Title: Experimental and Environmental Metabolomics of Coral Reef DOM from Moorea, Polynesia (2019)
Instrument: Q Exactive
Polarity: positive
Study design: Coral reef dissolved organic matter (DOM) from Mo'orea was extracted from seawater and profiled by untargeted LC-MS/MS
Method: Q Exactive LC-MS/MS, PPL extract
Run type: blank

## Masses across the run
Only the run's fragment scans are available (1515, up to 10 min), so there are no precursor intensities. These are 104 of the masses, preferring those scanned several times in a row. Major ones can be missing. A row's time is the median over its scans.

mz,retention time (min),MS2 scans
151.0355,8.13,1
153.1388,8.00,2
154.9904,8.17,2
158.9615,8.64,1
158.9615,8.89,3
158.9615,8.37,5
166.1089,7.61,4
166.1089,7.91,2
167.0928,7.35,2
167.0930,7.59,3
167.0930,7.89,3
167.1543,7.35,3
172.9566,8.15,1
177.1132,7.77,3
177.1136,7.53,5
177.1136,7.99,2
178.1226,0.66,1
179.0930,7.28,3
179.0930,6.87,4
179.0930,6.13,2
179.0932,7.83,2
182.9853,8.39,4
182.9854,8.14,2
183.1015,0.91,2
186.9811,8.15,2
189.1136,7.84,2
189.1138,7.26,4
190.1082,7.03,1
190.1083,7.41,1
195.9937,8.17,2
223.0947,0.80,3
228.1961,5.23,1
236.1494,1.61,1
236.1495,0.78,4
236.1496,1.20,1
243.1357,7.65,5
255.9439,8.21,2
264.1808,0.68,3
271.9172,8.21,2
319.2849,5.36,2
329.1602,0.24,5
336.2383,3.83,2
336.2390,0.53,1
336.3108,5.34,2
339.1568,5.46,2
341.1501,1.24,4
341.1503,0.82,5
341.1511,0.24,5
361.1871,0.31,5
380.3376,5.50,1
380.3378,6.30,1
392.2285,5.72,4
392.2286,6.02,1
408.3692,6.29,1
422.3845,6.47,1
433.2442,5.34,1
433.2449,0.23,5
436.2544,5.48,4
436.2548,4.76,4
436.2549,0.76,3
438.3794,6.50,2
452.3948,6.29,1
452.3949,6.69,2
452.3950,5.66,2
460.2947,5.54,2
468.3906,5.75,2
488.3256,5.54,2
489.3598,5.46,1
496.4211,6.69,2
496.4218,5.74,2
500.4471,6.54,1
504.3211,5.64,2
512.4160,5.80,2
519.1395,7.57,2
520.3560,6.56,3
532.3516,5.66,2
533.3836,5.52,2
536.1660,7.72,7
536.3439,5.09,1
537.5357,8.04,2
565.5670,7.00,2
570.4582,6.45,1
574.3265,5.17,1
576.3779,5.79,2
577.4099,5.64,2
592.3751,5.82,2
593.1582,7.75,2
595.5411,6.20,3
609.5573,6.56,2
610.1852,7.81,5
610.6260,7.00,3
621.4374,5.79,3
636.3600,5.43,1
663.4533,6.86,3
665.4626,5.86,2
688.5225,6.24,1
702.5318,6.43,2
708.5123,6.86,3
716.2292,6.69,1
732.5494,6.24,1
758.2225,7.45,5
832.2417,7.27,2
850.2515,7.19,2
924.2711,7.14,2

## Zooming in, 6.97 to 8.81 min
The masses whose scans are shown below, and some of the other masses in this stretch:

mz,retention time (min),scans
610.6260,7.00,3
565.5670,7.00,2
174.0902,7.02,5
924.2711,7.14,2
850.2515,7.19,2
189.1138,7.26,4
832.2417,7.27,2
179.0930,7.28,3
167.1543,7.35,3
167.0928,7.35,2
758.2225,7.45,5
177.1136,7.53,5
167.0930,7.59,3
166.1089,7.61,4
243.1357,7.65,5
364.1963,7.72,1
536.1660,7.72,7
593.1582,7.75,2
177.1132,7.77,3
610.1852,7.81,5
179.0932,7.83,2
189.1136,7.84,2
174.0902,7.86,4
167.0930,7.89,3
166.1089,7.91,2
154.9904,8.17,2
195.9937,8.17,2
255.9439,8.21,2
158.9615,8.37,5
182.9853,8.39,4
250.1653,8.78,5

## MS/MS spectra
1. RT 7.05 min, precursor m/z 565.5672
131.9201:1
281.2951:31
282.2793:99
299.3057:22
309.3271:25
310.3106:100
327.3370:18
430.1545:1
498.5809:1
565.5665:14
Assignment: Likely N-[2-(hexadecanoylamino)ethyl]octadecanamide, CCCCCCCCCCCCCCCCCC(=O)NCCNC(=O)CCCCCCCCCCCCCCC or a close isomer (C36H72N2O2, [M+H]+). Estimated probability 0.73. Likely class: Fatty Acyls.
Peak assignments: 565.5665 C36H73N2O2+ precursor; 327.3370 C20H43N2O+; 310.3106 C20H40NO+; 309.3271 C20H41N2+; 299.3057 C18H39N2O+; 282.2793 C18H36NO+; 281.2951 C18H37N2+

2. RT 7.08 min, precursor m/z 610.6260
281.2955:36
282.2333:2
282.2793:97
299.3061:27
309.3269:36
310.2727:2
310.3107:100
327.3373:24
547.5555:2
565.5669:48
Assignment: Neutral losses: C2H7N to 565.5669. Tentative formulas, best first: C38H80N3O2+ 0.80. The first would be C38H79N3O2 as [M+H]+. Under C38H80N3O2+: fragments: 565.5669 C36H73N2O2+, 327.3373 C20H43N2O+, 310.3107 C20H40NO+, 309.3269 C20H41N2+, 299.3061 C18H39N2O+, 282.2793 C18H36NO+, 281.2955 C18H37N2+. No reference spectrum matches.

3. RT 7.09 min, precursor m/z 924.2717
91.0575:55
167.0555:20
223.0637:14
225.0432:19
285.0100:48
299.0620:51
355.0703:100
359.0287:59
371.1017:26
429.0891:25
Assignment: Likely siloxane background ion. Estimated probability 0.95.

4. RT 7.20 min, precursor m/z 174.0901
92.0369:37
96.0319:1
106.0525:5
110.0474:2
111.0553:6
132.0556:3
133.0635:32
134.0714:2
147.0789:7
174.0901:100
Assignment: Neutral losses: HCN to 147.0789. Fragments with one fitting formula: 132.0556 C7H6N3+. No confident formula. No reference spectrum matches.

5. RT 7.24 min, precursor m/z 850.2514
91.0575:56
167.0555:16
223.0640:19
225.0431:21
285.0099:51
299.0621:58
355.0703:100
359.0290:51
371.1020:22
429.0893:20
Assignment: Likely siloxane background ion. Estimated probability 0.95.

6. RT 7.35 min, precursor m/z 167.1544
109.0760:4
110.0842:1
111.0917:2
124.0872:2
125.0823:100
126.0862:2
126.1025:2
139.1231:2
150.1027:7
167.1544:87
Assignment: Best ion formula, uncertain: C10H19N2+. The call may need more than this one scan. Some main peaks are unassigned, so the spectrum may be mixed.

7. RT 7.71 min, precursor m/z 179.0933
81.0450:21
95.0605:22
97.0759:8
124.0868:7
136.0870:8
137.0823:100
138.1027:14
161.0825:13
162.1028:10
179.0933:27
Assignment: Likely formula C8H10N4O ([M+H]+, ion C8H11N4O+). Estimated probability 0.81.
Peak assignments: 179.0933 C8H11N4O+ precursor; 161.0825 C8H9N4+ loss of H2O; 137.0823 C6H9N4+ loss of C2H2O; 136.0870 C7H10N3+ loss of HNCO; 124.0868 C6H10N3+ loss of C2HNO; 97.0759 C5H9N2+ loss of C3H2N2O; 95.0605 C5H7N2+ loss of C3H4N2O; 81.0450 C4H5N2+ loss of C4H6N2O

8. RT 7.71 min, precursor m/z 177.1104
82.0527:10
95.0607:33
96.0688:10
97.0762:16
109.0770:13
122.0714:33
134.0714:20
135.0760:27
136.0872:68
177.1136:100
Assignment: Fragments with one fitting formula: 97.0762 C5H9N2+, 95.0607 C5H7N2+. No confident formula. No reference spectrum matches.

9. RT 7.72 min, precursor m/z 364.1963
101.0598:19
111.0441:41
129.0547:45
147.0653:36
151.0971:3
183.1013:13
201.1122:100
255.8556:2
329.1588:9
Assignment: [M+NH4]+ of C16H26O8; a weak lead is 6-[4-(5-carboxypentanoyloxy)butoxy]-6-oxohexanoic acid, O=C(O)CCCCC(=O)OCCCCOC(=O)CCCCC(=O)O or something close to it. Estimated probability 0.51. Likely class: Carboxylic acids and derivatives.
Structure candidates for C16H26O8 [M+NH4]+, most likely first: 6-[4-(5-carboxypentanoyloxy)butoxy]-6-oxohexanoic acid, O=C(O)CCCCC(=O)OCCCCOC(=O)CCCCC(=O)O 0.37; 6-[3-(5-carboxypentanoyloxy)butoxy]-6-oxohexanoic acid, CC(CCOC(=O)CCCCC(=O)O)OC(=O)CCCCC(=O)O 0.15; other 0.48
Peak assignments: 329.1588 C16H25O7+ loss of H2O + NH3; 201.1122 C10H17O4+; 183.1013 C10H15O3+; 147.0653 C6H11O4+; 111.0441 C6H7O2+; 101.0598 C5H9O2+

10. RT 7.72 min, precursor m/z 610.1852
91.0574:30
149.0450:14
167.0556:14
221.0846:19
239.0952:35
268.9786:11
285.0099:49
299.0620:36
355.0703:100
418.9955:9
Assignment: Likely siloxane background ion. Estimated probability 0.95.

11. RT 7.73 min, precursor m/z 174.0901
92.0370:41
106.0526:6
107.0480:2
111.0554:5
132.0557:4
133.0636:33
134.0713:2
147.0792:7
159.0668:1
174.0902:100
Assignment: Neutral losses: HCN to 147.0792. Fragments with one fitting formula: 134.0713 C7H8N3+, 132.0557 C7H6N3+. No confident formula. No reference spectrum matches.

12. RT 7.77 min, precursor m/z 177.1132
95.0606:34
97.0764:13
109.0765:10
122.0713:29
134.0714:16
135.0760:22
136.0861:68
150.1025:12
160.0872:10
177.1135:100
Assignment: Composition C9H13N4+; not identified further. Estimated probability 1.00.
Peak assignments: 177.1135 C9H13N4+ precursor; 160.0872 C9H10N3+ loss of NH3; 150.1025 C8H12N3+ loss of HCN; 134.0714 C7H8N3+ loss of C2H5N; 122.0713 C6H8N3+ loss of C3H5N; 109.0765 C6H9N2+ loss of C3H4N2; 97.0764 C5H9N2+ loss of C4H4N2; 95.0606 C5H7N2+ loss of C4H6N2

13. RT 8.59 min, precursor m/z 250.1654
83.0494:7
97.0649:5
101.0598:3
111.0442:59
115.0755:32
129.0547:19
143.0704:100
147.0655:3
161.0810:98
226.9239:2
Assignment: Likely formula C11H20O5 ([M+NH4]+, ion C11H24NO5+). Estimated probability 0.99.
Structure candidates for C11H20O5 [M+NH4]+, most likely first: 7-(4-hydroxybutoxy)-7-oxoheptanoic acid, O=C(O)CCCCCC(=O)OCCCCO 0.11; 6-O-(4-hydroxybutyl) 1-O-methyl hexanedioate, COC(=O)CCCCC(=O)OCCCCO 0.08; other 0.81
Peak assignments: 161.0810 C7H13O4+ loss of C4H11NO; 115.0755 C6H11O2+; 111.0442 C6H7O2+; 97.0649 C6H9O+; 83.0494 C5H7O+

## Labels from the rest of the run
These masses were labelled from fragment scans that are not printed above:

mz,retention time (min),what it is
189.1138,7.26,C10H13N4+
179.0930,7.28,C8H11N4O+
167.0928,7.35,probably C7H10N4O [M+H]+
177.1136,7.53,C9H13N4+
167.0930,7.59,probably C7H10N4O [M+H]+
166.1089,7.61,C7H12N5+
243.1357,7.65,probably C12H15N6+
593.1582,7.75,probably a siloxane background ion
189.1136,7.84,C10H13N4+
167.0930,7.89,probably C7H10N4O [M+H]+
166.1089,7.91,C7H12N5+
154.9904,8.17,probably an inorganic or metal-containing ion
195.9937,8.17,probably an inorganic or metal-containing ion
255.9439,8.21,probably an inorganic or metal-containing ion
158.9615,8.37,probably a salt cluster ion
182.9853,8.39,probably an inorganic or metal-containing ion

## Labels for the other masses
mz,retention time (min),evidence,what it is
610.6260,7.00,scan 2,no label
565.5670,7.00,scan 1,"likely N-[2-(hexadecanoylamino)ethyl]octadecanamide or an isomer, C36H72N2O2 [M+H]+, usually a lab contaminant"
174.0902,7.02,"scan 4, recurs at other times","no label (perhaps background, or a peak's tail)"
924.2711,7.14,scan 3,probably a siloxane background ion
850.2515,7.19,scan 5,probably a siloxane background ion
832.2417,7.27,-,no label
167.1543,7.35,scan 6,tentatively C10H19N2+ (the spectrum may be mixed)
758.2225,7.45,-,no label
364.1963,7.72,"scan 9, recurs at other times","tentatively 6-[4-(5-carboxypentanoyloxy)butoxy]-6-oxohexanoic acid or an isomer, C16H26O8 [M+NH4]+, usually a lab contaminant (perhaps background, or a peak's tail)"
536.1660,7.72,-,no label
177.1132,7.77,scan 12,C9H13N4+
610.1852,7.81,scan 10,probably a siloxane background ion
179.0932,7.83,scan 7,probably C8H10N4O [M+H]+
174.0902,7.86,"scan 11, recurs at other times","no label (perhaps background, or a peak's tail)"
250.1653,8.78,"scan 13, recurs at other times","probably C11H20O5 [M+NH4]+ (perhaps background, or a peak's tail)"